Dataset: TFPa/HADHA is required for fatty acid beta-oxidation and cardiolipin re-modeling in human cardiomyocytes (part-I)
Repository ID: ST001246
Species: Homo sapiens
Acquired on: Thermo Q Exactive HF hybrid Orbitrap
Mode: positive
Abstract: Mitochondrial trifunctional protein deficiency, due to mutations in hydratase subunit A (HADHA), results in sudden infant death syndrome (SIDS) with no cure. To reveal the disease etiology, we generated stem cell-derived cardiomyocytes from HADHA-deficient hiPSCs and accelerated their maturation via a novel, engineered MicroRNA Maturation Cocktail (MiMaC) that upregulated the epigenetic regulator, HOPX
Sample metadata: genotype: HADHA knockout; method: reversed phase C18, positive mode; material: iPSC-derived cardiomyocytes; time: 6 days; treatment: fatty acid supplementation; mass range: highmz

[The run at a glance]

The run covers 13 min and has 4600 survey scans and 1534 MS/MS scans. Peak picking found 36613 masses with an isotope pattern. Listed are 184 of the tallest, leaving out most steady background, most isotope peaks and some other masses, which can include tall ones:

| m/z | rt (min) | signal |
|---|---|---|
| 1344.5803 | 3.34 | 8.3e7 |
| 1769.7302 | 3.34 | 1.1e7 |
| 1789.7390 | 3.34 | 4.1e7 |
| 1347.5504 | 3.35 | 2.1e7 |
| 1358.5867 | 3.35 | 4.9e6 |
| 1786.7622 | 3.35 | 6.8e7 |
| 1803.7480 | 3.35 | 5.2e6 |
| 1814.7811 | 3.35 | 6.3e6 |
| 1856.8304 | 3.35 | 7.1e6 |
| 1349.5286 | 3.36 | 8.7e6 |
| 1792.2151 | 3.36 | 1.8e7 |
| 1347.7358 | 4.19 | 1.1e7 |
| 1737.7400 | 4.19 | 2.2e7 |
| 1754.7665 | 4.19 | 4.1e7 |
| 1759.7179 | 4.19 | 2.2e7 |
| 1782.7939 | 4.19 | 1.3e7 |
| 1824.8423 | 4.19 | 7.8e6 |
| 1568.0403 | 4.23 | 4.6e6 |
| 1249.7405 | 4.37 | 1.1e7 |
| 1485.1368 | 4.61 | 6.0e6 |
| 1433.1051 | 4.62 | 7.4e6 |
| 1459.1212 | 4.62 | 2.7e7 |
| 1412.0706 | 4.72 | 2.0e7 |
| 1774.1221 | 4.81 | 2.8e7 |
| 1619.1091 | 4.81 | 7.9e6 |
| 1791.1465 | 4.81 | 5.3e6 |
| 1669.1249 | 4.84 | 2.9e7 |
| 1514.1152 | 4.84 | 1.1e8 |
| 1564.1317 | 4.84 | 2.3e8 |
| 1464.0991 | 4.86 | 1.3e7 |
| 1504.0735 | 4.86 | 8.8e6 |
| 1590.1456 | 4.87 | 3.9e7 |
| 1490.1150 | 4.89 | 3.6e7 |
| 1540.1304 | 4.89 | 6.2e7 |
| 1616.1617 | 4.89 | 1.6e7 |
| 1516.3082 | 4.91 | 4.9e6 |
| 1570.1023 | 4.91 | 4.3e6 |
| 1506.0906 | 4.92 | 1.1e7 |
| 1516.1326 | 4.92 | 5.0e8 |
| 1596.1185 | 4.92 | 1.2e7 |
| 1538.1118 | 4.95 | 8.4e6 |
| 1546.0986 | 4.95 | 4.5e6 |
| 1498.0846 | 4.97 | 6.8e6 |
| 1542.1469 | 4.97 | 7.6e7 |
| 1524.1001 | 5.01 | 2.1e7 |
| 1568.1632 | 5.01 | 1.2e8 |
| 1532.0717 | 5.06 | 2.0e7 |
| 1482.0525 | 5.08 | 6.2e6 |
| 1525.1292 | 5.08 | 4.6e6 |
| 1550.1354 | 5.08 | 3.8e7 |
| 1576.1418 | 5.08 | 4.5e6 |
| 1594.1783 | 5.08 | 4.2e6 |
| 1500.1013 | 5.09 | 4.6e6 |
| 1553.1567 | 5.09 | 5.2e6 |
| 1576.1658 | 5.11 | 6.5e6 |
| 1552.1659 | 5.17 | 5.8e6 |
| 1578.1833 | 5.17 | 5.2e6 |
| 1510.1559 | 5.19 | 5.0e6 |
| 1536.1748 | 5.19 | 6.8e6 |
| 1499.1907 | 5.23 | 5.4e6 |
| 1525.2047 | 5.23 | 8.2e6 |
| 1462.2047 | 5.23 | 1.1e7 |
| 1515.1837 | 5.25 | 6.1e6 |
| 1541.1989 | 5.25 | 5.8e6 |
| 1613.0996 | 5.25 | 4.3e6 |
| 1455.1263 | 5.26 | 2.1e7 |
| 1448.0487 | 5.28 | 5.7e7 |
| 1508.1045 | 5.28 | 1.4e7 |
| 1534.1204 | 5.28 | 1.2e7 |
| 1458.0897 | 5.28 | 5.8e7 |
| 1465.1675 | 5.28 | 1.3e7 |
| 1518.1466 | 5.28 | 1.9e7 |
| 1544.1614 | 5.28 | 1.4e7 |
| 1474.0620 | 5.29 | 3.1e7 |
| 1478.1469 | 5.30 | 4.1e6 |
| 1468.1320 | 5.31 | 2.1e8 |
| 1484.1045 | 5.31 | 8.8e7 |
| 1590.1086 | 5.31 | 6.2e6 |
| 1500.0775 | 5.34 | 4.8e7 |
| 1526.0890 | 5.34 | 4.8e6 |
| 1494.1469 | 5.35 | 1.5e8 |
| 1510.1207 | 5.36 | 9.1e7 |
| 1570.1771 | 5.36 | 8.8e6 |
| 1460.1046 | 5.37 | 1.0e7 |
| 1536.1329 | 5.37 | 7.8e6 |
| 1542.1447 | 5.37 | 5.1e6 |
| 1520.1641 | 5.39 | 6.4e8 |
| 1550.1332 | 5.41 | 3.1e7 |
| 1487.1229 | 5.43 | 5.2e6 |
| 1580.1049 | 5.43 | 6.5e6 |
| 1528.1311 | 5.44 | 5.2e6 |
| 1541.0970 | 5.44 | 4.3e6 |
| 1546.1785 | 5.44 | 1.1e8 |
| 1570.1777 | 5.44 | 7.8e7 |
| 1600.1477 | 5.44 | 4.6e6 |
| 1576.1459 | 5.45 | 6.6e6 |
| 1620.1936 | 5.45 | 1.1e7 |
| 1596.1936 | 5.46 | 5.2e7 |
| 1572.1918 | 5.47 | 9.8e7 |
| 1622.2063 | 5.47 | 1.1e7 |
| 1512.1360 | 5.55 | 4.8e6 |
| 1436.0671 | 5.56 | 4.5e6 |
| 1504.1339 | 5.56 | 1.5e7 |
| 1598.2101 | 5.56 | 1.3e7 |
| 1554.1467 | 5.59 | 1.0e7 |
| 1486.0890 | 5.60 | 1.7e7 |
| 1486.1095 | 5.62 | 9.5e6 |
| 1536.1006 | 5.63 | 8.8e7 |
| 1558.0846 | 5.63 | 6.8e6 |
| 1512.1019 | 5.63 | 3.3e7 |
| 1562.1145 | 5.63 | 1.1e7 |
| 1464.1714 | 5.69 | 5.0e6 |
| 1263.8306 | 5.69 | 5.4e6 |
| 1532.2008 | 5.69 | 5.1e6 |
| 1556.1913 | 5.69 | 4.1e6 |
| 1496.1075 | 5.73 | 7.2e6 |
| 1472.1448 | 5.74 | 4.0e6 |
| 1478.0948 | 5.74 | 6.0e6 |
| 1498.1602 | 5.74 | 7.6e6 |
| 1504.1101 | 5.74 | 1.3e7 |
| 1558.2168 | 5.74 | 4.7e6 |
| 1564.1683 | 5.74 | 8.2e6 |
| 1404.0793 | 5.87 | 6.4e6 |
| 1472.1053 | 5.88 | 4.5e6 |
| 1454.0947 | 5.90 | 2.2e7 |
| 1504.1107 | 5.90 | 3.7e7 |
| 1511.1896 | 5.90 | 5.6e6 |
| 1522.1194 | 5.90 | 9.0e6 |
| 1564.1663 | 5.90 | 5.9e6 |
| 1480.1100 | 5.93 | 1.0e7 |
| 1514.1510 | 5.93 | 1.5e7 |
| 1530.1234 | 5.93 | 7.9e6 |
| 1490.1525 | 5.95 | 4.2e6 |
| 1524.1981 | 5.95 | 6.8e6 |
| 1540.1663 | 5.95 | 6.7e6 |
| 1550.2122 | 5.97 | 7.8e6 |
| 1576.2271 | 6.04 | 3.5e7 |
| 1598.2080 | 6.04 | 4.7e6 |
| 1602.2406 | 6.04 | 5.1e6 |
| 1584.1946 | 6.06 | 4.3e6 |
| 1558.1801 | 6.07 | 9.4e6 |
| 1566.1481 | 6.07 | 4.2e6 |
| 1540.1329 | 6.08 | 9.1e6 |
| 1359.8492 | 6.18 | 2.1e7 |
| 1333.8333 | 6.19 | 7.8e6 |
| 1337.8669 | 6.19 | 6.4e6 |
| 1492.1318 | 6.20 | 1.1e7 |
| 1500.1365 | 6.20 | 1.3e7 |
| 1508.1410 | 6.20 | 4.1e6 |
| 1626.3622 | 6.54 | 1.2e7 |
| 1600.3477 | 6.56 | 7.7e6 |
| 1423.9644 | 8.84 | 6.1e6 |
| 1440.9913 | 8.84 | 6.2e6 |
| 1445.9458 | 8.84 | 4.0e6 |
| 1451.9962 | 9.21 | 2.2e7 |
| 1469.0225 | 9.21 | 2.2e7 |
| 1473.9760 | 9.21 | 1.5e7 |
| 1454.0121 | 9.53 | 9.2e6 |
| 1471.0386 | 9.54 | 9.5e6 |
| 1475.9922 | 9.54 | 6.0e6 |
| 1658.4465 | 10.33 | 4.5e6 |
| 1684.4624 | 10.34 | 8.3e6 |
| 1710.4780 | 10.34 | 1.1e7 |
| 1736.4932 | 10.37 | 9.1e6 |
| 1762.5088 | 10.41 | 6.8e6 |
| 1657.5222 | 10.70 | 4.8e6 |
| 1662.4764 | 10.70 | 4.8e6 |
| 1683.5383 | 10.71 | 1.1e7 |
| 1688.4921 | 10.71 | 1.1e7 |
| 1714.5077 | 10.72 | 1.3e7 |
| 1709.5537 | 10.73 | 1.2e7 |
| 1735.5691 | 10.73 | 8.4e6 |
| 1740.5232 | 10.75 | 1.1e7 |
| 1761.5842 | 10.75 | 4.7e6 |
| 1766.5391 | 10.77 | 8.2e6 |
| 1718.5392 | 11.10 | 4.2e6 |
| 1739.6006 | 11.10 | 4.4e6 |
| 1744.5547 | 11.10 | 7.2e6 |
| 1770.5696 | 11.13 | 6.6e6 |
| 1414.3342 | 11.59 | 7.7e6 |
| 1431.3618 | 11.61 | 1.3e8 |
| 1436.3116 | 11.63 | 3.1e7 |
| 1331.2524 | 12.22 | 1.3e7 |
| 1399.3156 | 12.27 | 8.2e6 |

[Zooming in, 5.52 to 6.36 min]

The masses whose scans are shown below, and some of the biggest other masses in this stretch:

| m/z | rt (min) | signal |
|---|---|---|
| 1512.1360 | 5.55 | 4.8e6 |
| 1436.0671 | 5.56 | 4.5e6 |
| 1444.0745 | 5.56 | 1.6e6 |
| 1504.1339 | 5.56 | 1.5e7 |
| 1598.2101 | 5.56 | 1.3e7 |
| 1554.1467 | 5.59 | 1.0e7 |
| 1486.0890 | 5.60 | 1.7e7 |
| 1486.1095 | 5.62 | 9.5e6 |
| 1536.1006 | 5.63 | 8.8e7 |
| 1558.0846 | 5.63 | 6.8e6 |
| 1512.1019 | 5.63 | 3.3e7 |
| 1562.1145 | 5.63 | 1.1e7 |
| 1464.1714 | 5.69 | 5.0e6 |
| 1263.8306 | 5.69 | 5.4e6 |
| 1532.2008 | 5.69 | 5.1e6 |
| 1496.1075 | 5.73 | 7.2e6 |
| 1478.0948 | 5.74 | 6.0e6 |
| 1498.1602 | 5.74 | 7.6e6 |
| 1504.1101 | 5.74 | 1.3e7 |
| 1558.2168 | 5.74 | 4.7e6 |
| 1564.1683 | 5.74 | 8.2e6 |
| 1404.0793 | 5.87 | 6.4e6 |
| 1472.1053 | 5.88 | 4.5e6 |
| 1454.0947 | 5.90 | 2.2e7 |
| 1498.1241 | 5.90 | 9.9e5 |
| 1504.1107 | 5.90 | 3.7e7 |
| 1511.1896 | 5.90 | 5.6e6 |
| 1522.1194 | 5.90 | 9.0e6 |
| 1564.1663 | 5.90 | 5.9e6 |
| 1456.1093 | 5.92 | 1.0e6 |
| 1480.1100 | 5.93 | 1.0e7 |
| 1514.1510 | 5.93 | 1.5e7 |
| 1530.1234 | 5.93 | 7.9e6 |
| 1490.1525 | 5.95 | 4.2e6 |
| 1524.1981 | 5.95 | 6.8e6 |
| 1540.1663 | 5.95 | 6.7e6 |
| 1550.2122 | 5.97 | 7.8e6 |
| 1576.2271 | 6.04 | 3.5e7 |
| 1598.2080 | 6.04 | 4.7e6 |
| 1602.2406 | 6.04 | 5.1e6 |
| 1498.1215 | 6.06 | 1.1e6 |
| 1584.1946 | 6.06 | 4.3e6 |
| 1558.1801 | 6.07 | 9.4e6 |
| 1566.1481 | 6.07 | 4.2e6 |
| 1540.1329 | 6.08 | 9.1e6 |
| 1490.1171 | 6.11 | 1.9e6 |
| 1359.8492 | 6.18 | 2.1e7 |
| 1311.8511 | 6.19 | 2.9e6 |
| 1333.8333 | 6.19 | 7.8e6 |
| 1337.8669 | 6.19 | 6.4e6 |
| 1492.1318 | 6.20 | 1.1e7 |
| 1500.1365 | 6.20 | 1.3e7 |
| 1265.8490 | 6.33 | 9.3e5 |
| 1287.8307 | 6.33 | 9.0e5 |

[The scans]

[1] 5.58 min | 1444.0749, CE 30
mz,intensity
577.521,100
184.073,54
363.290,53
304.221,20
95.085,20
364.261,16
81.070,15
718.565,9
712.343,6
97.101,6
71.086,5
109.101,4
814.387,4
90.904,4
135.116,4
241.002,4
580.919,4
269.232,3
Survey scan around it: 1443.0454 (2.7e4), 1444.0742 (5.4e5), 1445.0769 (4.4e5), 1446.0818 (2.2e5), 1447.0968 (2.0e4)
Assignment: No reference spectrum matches. No confident formula. Small ions: 97.101 C7H13+, 95.085 C7H11+, 81.070 C6H9+.

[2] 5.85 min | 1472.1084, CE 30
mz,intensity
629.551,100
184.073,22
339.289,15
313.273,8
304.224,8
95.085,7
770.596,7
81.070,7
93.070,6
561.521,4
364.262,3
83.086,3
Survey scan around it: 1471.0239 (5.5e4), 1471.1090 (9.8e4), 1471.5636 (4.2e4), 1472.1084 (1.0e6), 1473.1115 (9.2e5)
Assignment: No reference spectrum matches. No confident formula. Small ions: 95.085 C7H11+, 93.070 C7H9+, 81.070 C6H9+.

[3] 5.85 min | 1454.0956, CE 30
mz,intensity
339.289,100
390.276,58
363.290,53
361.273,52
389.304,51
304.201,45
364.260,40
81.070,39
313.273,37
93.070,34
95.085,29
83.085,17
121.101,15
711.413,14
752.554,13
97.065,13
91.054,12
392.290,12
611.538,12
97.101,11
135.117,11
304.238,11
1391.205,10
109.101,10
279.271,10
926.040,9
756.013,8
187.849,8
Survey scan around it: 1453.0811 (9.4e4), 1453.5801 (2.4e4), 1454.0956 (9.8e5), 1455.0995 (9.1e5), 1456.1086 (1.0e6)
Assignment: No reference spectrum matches. No confident formula. Small ions: 135.117 C10H15+, 121.101 C9H13+, 109.101 C8H13+, 97.101 C7H13+, 97.065 C6H9O+, 95.085 C7H11+, 93.070 C7H9+, 91.054 C7H7+, 83.085 C6H11+, 81.070 C6H9+.

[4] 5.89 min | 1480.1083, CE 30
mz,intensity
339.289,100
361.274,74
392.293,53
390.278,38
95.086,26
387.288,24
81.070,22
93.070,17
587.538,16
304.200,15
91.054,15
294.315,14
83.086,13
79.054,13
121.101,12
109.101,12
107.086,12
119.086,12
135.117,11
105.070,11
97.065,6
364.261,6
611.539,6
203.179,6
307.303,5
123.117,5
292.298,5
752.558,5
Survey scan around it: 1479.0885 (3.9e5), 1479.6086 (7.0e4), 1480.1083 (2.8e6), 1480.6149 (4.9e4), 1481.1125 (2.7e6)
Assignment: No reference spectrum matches. No confident formula. Small ions: 135.117 C10H15+, 123.117 C9H15+, 121.101 C9H13+, 119.086 C9H11+, 109.101 C8H13+, 107.086 C8H11+, 105.070 C8H9+, 97.065 C6H9O+, 95.086 C7H11+, 93.070 C7H9+, 91.054 C7H7+, 83.086 C6H11+, 81.070 C6H9+, 79.054 C6H7+.

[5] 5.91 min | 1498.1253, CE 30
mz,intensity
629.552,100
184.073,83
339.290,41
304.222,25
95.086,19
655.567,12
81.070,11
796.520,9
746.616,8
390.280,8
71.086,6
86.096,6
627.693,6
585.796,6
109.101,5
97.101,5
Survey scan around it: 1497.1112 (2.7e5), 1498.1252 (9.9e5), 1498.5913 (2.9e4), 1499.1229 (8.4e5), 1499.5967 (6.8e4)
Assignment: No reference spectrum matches. No confident formula. Small ions: 109.101 C8H13+, 97.101 C7H13+, 95.086 C7H11+, 86.096 C5H12N+, 81.070 C6H9+, 71.086 C5H11+.

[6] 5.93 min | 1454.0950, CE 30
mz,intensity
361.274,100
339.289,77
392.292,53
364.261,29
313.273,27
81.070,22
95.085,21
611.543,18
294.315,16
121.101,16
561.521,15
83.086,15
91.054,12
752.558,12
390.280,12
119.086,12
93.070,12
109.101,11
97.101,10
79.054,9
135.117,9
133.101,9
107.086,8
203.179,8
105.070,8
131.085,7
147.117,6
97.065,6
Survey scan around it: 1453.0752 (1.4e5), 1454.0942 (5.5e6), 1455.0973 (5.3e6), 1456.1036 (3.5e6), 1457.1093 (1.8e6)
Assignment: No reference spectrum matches. No confident formula. Small ions: 147.117 C11H15+, 135.117 C10H15+, 133.101 C10H13+, 131.085 C10H11+, 121.101 C9H13+, 119.086 C9H11+, 109.101 C8H13+, 107.086 C8H11+, 105.070 C8H9+, 97.101 C7H13+, 97.065 C6H9O+, 95.085 C7H11+, 93.070 C7H9+, 91.054 C7H7+, 83.086 C6H11+, 81.070 C6H9+, 79.054 C6H7+.

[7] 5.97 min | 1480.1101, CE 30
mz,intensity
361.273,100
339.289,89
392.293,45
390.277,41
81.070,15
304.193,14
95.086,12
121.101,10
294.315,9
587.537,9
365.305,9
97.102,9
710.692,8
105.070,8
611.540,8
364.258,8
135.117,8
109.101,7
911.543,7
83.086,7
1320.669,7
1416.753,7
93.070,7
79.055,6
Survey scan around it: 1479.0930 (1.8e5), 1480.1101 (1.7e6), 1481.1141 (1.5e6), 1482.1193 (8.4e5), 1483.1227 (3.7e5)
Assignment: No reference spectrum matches. No confident formula. Small ions: 135.117 C10H15+, 121.101 C9H13+, 109.101 C8H13+, 105.070 C8H9+, 97.102 C7H13+, 95.086 C7H11+, 93.070 C7H9+, 83.086 C6H11+, 81.070 C6H9+, 79.055 C6H7+.

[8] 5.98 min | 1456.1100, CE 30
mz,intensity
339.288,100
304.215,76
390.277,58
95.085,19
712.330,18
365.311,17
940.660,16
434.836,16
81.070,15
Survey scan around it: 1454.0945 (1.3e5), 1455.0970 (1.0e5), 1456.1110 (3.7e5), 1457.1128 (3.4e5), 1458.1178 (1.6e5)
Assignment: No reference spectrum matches. No confident formula. Small ions: 95.085 C7H11+, 81.070 C6H9+.

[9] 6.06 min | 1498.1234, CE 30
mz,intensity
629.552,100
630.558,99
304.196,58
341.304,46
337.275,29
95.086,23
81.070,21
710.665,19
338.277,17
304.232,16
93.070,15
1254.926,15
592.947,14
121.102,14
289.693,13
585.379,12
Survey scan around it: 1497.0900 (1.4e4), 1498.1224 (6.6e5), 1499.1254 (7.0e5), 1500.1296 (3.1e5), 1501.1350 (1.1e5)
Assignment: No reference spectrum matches. No confident formula. Small ions: 121.102 C9H13+, 95.086 C7H11+, 93.070 C7H9+, 81.070 C6H9+.

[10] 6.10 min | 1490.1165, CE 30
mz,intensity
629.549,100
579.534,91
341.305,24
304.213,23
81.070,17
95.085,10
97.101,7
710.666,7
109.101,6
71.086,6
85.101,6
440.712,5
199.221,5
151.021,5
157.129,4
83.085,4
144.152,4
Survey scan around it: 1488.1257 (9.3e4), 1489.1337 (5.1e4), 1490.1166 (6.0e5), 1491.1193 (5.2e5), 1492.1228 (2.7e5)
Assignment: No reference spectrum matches. No confident formula. Small ions: 109.101 C8H13+, 97.101 C7H13+, 95.085 C7H11+, 85.101 C6H13+, 81.070 C6H9+, 71.086 C5H11+.

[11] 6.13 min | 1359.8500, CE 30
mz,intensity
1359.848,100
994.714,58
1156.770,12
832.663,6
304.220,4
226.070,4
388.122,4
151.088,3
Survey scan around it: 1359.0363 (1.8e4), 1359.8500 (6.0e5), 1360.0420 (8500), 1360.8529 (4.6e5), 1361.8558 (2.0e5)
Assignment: [M+Na]+ of C68H124N2O23; a weak lead is CCCCCCCCC=CCCCCCCCCCCCCCC(=O)NC(COC1OC(CO)C(OC2OC(CO)C(O)C(OC3OC(CO)C(O)C(OC4OC(CO)C(O)C(O)C4O)C3NC(C)=O)C2O)C(O)C1O)C(O)C=CCCCCCCCCCCCCC or something close to it.
Annotated peaks:
m/z 226.070 C8H13NNaO5+
m/z 1156.770 C60H111NNaO18+
m/z 1359.848 C68H124N2NaO23+ precursor

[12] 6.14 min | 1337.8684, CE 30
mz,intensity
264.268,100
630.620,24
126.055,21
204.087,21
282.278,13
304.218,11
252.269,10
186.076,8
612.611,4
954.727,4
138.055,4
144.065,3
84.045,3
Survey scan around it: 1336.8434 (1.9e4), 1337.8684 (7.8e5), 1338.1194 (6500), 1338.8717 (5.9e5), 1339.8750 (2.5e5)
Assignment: Elutes with scan 11, and the two masses fit one molecule, C68H124N2O23, as [M+Na]+ there and [M+H]+ here. So this ion is probably C68H125N2O23+.
Chance of each structure for C68H124N2O23 [M+H]+:
Gb4Cer d18:1/24:1, CCCCCCCCC=CCCCCCCCCCCCCCC(=O)NC(COC1OC(CO)C(OC2OC(CO)C(OC3OC(CO)C(O)C(OC4OC(CO)C(O)C(O)C4NC(C)=O)C3O)C(O)C2O)C(O)C1O)C(O)C=CCCCCCCCCCCCCC (0.11)
GA1 d18:1/24:1, CCCCCCCCC=CCCCCCCCCCCCCCC(=O)NC(COC1OC(CO)C(OC2OC(CO)C(OC3OC(CO)C(O)C(OC4OC(CO)C(O)C(O)C4O)C3NC(C)=O)C(O)C2O)C(O)C1O)C(O)C=CCCCCCCCCCCCCC (0.03)
not listed (0.86)
Annotated peaks:
m/z 126.055 C6H8NO2+
m/z 186.076 C8H12NO4+
m/z 204.087 C8H14NO5+
m/z 252.269 C17H34N+
m/z 264.268 C18H34N+
m/z 282.278 C18H36NO+
m/z 304.218 C23H28+•

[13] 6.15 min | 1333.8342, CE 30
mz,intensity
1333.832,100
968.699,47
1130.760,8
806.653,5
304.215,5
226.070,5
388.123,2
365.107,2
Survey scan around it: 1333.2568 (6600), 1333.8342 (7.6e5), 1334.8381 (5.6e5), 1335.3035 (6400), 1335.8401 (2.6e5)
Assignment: [M+Na]+ of C66H122N2O23; a weak lead is CCCCCCCCCCCCCC=CC(O)C(COC1OC(CO)C(OC2OC(CO)C(O)C(OC3OC(CO)C(O)C(OC4OC(CO)C(O)C(O)C4O)C3NC(C)=O)C2O)C(O)C1O)NC(=O)CCCCCCCCCCCCCCCCCCCCC or something close to it. Class: Sphingolipids.
Annotated peaks:
m/z 388.123 C16H22NO10+
m/z 1130.760 C60H108NO18+
m/z 1333.832 C66H122N2NaO23+ precursor

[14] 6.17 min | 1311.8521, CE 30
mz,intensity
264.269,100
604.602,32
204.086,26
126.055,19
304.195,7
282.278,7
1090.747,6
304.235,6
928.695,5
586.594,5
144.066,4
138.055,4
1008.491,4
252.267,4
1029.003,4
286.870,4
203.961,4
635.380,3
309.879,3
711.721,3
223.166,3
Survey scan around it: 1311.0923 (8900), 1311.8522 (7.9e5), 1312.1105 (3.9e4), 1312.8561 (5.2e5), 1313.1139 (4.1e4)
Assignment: Elutes with scan 13, and together they fit one molecule, C66H122N2O23, as [M+Na]+ there and [M+H]+ here. [M+H]+ of C66H122N2O23; a weak lead is GA1 d18:1/22:0, CCCCCCCCCCCCCC=CC(O)C(COC1OC(CO)C(OC2OC(CO)C(OC3OC(CO)C(O)C(OC4OC(CO)C(O)C(O)C4O)C3NC(C)=O)C(O)C2O)C(O)C1O)NC(=O)CCCCCCCCCCCCCCCCCCCCC or something close to it. Class: Sphingolipids.
Annotated peaks:
m/z 126.055 C6H8NO2+
m/z 138.055 C7H8NO2+
m/z 144.066 C6H10NO3+
m/z 204.086 C8H14NO5+
m/z 252.267 C17H34N+
m/z 264.269 C18H34N+
m/z 282.278 C18H36NO+
m/z 928.695 C48H98NO15+
m/z 1090.747 C54H108NO20+

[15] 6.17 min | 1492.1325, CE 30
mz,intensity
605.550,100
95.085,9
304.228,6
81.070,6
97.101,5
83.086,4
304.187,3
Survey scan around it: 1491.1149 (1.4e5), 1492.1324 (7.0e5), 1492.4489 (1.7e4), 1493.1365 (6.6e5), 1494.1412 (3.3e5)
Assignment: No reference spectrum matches. No confident formula. Small ions: 97.101 C7H13+, 95.085 C7H11+, 81.070 C6H9+.

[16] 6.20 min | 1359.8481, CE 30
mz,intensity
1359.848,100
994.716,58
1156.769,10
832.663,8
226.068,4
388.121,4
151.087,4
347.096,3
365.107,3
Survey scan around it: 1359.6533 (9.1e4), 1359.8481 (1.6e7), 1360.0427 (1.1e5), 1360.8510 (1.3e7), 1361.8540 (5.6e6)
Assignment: [M+Na]+ of C68H124N2O23; a weak lead is CCCCCCCCC=CCCCCCCCCCCCCCC(=O)NC(COC1OC(CO)C(OC2OC(CO)C(O)C(OC3OC(CO)C(O)C(OC4OC(CO)C(O)C(O)C4O)C3NC(C)=O)C2O)C(O)C1O)C(O)C=CCCCCCCCCCCCCC or something close to it.
Annotated peaks:
m/z 151.087 C8H11N2O+
m/z 226.068 C8H13NNaO5+
m/z 388.121 C14H23NNaO10+
m/z 1156.769 C60H111NNaO18+
m/z 1359.848 C68H124N2NaO23+ precursor

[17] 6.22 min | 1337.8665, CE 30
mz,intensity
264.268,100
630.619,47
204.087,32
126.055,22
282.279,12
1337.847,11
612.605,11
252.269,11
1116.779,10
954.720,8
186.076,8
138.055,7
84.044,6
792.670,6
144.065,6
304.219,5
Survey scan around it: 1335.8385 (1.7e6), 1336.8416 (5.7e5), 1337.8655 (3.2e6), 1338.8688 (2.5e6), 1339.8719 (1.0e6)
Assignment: Appears at about the same time as scan 11, and the two masses fit one molecule, C68H124N2O23, as [M+Na]+ there and [M+H]+ here. The ion is then C68H125N2O23+.
Chance of each structure for C68H124N2O23 [M+H]+:
Gb4Cer d18:1/24:1, CCCCCCCCC=CCCCCCCCCCCCCCC(=O)NC(COC1OC(CO)C(OC2OC(CO)C(OC3OC(CO)C(O)C(OC4OC(CO)C(O)C(O)C4NC(C)=O)C3O)C(O)C2O)C(O)C1O)C(O)C=CCCCCCCCCCCCCC (0.11)
GA1 d18:1/24:1, CCCCCCCCC=CCCCCCCCCCCCCCC(=O)NC(COC1OC(CO)C(OC2OC(CO)C(OC3OC(CO)C(O)C(OC4OC(CO)C(O)C(O)C4O)C3NC(C)=O)C(O)C2O)C(O)C1O)C(O)C=CCCCCCCCCCCCCC (0.03)
not listed (0.86)
Annotated peaks:
m/z 84.044 C4H6NO+
m/z 126.055 C6H8NO2+
m/z 138.055 C7H8NO2+
m/z 144.065 C6H10NO3+
m/z 186.076 C8H12NO4+
m/z 204.087 C8H14NO5+
m/z 252.269 C17H34N+
m/z 264.268 C18H34N+
m/z 282.279 C18H36NO+
m/z 1116.779 C60H110NO17+

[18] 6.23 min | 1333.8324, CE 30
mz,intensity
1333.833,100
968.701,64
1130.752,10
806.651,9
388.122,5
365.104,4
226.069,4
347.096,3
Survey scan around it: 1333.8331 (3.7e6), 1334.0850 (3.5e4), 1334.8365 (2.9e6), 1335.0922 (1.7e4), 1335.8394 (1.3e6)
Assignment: [M+Na]+ of C66H122N2O23; a weak lead is CCCCCCCCCCCCCC=CC(O)C(COC1OC(CO)C(OC2OC(CO)C(O)C(OC3OC(CO)C(O)C(OC4OC(CO)C(O)C(O)C4O)C3NC(C)=O)C2O)C(O)C1O)NC(=O)CCCCCCCCCCCCCCCCCCCCC or something close to it. Class: Sphingolipids.
Annotated peaks:
m/z 226.069 C8H13NNaO5+
m/z 1130.752 C58H109NNaO18+
m/z 1333.833 C66H122N2NaO23+ precursor

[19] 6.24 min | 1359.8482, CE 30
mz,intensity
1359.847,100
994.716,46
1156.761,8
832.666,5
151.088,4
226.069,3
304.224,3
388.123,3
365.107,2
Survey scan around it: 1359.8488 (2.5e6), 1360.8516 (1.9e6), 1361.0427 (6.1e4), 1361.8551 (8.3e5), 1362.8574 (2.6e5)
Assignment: [M+Na]+ of C68H124N2O23; a weak lead is CCCCCCCCC=CCCCCCCCCCCCCCC(=O)NC(COC1OC(CO)C(OC2OC(CO)C(O)C(OC3OC(CO)C(O)C(OC4OC(CO)C(O)C(O)C4O)C3NC(C)=O)C2O)C(O)C1O)C(O)C=CCCCCCCCCCCCCC or something close to it. Class: Sphingolipids.
Annotated peaks:
m/z 151.088 C8H11N2O+
m/z 226.069 C8H13NNaO5+
m/z 304.224 C17H31NNaO2+
m/z 1359.847 C68H124N2NaO23+ precursor

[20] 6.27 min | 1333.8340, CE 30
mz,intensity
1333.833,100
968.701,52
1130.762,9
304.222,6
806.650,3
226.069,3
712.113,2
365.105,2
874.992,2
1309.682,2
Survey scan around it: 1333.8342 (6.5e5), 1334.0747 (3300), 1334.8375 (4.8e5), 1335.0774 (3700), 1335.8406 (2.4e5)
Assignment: [M+Na]+ of C66H122N2O23; a weak lead is CCCCCCCCCCCCCC=CC(O)C(COC1OC(CO)C(OC2OC(CO)C(O)C(OC3OC(CO)C(O)C(OC4OC(CO)C(O)C(O)C4O)C3NC(C)=O)C2O)C(O)C1O)NC(=O)CCCCCCCCCCCCCCCCCCCCC or something close to it. Class: Sphingolipids.
Annotated peaks:
m/z 226.069 C8H13NNaO5+
m/z 1333.833 C66H122N2NaO23+ precursor

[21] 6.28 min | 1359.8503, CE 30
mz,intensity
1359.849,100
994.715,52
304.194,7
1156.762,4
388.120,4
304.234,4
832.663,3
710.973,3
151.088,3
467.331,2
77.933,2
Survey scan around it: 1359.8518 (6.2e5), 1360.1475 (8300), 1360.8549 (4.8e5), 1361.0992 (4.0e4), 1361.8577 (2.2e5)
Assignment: [M+Na]+ of C68H124N2O23; a weak lead is CCCCCCCCC=CCCCCCCCCCCCCCC(=O)NC(COC1OC(CO)C(OC2OC(CO)C(O)C(OC3OC(CO)C(O)C(OC4OC(CO)C(O)C(O)C4O)C3NC(C)=O)C2O)C(O)C1O)C(O)C=CCCCCCCCCCCCCC or something close to it.
Annotated peaks:
m/z 304.194 C21H24N2+•
m/z 388.120 C14H23NNaO10+
m/z 1359.849 C68H124N2NaO23+ precursor

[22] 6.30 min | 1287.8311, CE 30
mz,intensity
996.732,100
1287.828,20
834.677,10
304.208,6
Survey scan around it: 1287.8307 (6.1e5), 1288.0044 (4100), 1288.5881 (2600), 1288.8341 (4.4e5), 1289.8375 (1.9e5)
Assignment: Ion C65H120N2NaO21+, likely [M+Na]+ of C65H120N2O21; structure open. Class: Sphingolipids.
Chance of each structure for C65H120N2O21 [M+Na]+:
GM3 d18:1/24:0, CCCCCCCCCCCCCC=CC(O)C(COC1OC(CO)C(OC2OC(CO)C(O)C(OC3(C(=O)O)CC(O)C(NC(C)=O)C(C(O)C(O)CO)O3)C2O)C(O)C1O)NC(=O)CCCCCCCCCCCCCCCCCCCCCCC (0.14)
CCCCCCCCCCCCCCCCCCCCCC=CC(O)C(COC1OC(CO)C(OC2OC(CO)C(O)C(OC3(C(=O)O)CC(O)C(NC(C)=O)C(C(O)C(O)CO)O3)C2O)C(O)C1O)NC(=O)CCCCCCCCCCCCCCC (0.05)
CCCCCCCCCCCCCCCCCCCC=CC(O)C(COC1OC(CO)C(OC2OC(CO)C(O)C(OC3(C(=O)O)CC(O)C(NC(C)=O)C(C(O)C(O)CO)O3)C2O)C(O)C1O)NC(=O)CCCCCCCCCCCCCCCCC (0.04)
GM3 d20:1/22:0, CCCCCCCCCCCCCCCC=CC(O)C(COC1OC(CO)C(OC2OC(CO)C(O)C(OC3(C(=O)O)CC(O)C(NC(C)=O)C(C(O)C(O)CO)O3)C2O)C(O)C1O)NC(=O)CCCCCCCCCCCCCCCCCCCCC (0.03)
not listed (0.74)

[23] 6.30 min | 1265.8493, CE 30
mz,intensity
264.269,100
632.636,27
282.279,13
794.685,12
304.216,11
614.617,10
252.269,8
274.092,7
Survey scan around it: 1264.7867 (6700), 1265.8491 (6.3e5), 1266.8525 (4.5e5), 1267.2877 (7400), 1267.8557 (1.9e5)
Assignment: Comes out with scan 22, and the two masses fit one molecule, C65H120N2O21, as [M+Na]+ there and [M+H]+ here. [M+H]+ of C65H120N2O21; a weak lead is GM3 d18:1/24:0, CCCCCCCCCCCCCC=CC(O)C(COC1OC(CO)C(OC2OC(CO)C(O)C(OC3(C(=O)O)CC(O)C(NC(C)=O)C(C(O)C(O)CO)O3)C2O)C(O)C1O)NC(=O)CCCCCCCCCCCCCCCCCCCCCCC or something close to it.
Annotated peaks:
m/z 252.269 C17H34N+
m/z 264.269 C18H34N+
m/z 274.092 C11H16NO7+
m/z 282.279 C18H36NO+
m/z 794.685 C48H92NO7+

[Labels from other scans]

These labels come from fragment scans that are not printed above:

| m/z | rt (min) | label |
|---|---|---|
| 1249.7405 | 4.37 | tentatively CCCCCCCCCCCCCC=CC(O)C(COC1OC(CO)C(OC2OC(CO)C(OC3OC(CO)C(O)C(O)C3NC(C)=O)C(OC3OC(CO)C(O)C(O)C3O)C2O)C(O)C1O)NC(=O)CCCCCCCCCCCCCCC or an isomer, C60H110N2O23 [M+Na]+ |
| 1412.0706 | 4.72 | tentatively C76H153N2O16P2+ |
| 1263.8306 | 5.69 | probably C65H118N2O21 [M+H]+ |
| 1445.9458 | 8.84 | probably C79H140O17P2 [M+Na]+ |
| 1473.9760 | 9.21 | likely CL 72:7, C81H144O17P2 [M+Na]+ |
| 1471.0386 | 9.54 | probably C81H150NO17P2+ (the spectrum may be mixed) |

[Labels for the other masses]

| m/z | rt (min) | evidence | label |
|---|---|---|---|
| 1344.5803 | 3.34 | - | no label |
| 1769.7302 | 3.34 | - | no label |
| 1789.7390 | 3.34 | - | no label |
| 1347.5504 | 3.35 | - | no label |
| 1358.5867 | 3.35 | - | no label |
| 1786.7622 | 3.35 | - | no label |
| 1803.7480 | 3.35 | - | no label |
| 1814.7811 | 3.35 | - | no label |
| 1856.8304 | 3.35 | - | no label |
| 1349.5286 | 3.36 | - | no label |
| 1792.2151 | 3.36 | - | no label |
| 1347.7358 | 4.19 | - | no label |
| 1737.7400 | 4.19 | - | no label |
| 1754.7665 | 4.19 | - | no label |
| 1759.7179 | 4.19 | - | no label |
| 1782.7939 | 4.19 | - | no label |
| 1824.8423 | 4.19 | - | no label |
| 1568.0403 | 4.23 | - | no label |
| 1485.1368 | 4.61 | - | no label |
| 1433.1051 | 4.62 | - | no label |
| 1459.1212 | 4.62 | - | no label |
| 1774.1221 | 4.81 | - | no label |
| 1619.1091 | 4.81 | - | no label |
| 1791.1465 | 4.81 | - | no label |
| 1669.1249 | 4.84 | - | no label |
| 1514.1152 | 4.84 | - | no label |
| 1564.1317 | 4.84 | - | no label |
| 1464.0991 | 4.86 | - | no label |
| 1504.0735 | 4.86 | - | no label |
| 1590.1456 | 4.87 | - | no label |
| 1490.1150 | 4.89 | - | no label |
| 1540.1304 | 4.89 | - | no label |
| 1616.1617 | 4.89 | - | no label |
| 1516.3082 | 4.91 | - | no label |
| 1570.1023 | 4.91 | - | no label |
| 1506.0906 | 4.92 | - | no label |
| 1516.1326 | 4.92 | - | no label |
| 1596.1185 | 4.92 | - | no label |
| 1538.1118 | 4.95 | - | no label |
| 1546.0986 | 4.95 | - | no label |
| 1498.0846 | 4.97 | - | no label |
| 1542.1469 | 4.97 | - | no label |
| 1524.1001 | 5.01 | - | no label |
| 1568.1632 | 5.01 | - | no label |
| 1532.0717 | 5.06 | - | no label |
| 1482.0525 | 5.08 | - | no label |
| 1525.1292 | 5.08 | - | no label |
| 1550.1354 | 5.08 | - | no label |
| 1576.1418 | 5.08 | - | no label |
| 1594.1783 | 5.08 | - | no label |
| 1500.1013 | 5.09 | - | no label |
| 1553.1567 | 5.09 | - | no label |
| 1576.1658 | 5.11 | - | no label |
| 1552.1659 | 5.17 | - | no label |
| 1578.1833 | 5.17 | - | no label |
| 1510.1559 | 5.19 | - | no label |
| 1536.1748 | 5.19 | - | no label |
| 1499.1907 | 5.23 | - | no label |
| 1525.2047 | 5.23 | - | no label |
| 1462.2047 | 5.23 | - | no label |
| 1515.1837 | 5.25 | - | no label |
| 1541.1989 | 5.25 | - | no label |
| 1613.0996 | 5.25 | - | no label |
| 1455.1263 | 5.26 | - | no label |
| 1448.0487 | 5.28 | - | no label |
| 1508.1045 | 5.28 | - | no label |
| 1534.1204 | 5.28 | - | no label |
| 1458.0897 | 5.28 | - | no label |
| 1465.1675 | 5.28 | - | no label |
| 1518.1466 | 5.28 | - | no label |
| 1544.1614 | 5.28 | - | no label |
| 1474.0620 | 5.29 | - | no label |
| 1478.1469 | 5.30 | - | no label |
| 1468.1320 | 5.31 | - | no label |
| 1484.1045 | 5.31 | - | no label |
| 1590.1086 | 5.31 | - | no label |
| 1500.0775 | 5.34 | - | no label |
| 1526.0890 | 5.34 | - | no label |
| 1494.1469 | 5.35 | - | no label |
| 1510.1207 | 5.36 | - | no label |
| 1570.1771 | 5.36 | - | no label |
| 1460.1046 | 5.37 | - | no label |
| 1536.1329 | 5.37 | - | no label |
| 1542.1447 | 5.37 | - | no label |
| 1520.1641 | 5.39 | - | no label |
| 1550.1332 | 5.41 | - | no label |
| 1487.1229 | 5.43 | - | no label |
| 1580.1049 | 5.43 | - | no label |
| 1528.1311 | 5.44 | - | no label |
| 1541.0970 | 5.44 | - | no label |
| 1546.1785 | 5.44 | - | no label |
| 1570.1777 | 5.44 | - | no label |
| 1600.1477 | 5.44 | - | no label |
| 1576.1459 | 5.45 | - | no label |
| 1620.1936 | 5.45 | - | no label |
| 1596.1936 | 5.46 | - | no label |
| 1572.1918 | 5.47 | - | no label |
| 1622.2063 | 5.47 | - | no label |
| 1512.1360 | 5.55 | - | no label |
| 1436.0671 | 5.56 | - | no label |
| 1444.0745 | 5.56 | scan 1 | no label |
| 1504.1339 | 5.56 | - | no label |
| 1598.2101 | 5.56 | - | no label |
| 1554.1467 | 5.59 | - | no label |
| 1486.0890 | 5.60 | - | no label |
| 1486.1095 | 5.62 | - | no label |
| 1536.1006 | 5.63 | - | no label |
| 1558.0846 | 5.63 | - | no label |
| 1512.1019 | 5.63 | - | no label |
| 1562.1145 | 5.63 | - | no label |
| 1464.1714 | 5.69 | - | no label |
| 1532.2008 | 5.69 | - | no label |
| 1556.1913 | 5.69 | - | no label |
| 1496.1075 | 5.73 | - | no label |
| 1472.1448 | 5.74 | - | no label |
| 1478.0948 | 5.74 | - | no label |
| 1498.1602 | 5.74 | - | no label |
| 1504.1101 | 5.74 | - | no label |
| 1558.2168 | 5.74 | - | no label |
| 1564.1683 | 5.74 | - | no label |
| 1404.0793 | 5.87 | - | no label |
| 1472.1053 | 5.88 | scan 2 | no label |
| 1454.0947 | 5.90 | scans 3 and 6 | no label |
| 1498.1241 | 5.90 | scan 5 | no label |
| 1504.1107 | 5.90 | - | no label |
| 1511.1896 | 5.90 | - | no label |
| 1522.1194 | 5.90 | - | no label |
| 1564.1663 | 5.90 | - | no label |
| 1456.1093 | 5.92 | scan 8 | no label |
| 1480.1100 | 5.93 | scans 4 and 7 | no label |
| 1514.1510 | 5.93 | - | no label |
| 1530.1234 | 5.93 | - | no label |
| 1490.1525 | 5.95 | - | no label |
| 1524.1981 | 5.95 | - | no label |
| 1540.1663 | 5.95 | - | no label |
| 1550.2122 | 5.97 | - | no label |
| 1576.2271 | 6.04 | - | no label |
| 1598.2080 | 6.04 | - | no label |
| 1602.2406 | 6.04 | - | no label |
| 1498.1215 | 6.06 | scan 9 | no label |
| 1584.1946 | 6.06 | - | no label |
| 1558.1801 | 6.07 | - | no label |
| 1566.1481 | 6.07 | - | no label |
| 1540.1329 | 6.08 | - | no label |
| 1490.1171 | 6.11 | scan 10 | no label |
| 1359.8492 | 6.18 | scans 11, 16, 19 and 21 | tentatively CCCCCCCCC=CCCCCCCCCCCCCCC(=O)NC(COC1OC(CO)C(OC2OC(CO)C(O)C(OC3OC(CO)C(O)C(OC4OC(CO)C(O)C(O)C4O)C3NC(C)=O)C2O)C(O)C1O)C(O)C=CCCCCCCCCCCCCC or an isomer, C68H124N2O23 [M+Na]+ |
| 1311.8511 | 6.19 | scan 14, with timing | probably [M+H]+ of the molecule that gives 1333.8333 (C66H122N2O23) |
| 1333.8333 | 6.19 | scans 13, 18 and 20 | tentatively CCCCCCCCCCCCCC=CC(O)C(COC1OC(CO)C(OC2OC(CO)C(O)C(OC3OC(CO)C(O)C(OC4OC(CO)C(O)C(O)C4O)C3NC(C)=O)C2O)C(O)C1O)NC(=O)CCCCCCCCCCCCCCCCCCCCC or an isomer, C66H122N2O23 [M+Na]+ |
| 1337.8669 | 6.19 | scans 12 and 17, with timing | probably [M+H]+ of the molecule that gives 1359.8492 (C68H124N2O23) |
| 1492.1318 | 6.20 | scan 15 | no label |
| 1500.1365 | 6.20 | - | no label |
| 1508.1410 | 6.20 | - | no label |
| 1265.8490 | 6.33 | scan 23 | tentatively GM3 d18:1/24:0 or an isomer, C65H120N2O21 [M+H]+ |
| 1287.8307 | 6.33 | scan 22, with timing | probably [M+Na]+ of the molecule that gives 1265.8490 (tentatively GM3 d18:1/24:0 or an isomer) |
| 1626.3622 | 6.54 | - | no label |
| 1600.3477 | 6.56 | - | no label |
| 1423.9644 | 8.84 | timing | probably [M+H]+ of the molecule that gives 1445.9458 (C79H140O17P2) |
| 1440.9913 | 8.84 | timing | probably [M+NH4]+ of the molecule that gives 1445.9458 (C79H140O17P2) |
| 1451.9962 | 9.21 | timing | probably [M+H]+ of the molecule that gives 1473.9760 (likely CL 72:7) |
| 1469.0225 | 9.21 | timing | probably [M+NH4]+ of the molecule that gives 1473.9760 (likely CL 72:7) |
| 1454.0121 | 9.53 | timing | probably [M+H]+ of the molecule that gives 1471.0386 (C81H146O17P2) |
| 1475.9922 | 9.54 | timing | probably [M+Na]+ of the molecule that gives 1471.0386 (C81H146O17P2) |
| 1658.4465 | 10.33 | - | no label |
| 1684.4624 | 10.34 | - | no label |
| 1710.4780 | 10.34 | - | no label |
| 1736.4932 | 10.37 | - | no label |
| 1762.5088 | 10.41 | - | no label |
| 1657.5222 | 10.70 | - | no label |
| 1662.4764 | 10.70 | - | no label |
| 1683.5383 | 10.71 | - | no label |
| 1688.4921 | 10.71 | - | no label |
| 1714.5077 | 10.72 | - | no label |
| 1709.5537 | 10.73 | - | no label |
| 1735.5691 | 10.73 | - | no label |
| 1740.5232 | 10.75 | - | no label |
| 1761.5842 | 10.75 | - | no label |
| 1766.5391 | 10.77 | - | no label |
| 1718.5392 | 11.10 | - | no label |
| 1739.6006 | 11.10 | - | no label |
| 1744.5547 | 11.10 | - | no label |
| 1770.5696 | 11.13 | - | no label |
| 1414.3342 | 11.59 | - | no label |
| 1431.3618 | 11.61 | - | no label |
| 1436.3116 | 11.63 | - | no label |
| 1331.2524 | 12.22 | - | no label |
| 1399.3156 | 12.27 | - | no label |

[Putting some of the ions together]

- At 6.18 min, 2 masses probably come from one molecule, tentatively CCCCCCCCC=CCCCCCCCCCCCCCC(=O)NC(COC1OC(CO)C(OC2OC(CO)C(O)C(OC3OC(CO)C(O)C(OC4OC(CO)C(O)C(O)C4O)C3NC(C)=O)C2O)C(O)C1O)C(O)C=CCCCCCCCCCCCCC or an isomer (C68H124N2O23): 1359.8492 [M+Na]+ and 1337.8669 [M+H]+.
- At 6.19 min, 2 masses probably come from one molecule, tentatively CCCCCCCCCCCCCC=CC(O)C(COC1OC(CO)C(OC2OC(CO)C(O)C(OC3OC(CO)C(O)C(OC4OC(CO)C(O)C(O)C4O)C3NC(C)=O)C2O)C(O)C1O)NC(=O)CCCCCCCCCCCCCCCCCCCCC or an isomer (C66H122N2O23): 1333.8333 [M+Na]+ and 1311.8511 [M+H]+.
- At 6.33 min, 2 masses probably come from one molecule, tentatively GM3 d18:1/24:0 or an isomer (C65H120N2O21): 1265.8490 [M+H]+ and 1287.8307 [M+Na]+.
- At 8.84 min, 3 masses probably come from one molecule, C79H140O17P2: 1445.9458 [M+Na]+, 1423.9644 [M+H]+ and 1440.9913 [M+NH4]+.
- At 9.21 min, 3 masses probably come from one molecule, likely CL 72:7 (C81H144O17P2): 1473.9760 [M+Na]+, 1451.9962 [M+H]+ and 1469.0225 [M+NH4]+.
- At 9.54 min, 3 masses probably come from one molecule, C81H146O17P2: 1471.0386 [M+NH4]+, 1454.0121 [M+H]+ and 1475.9922 [M+Na]+.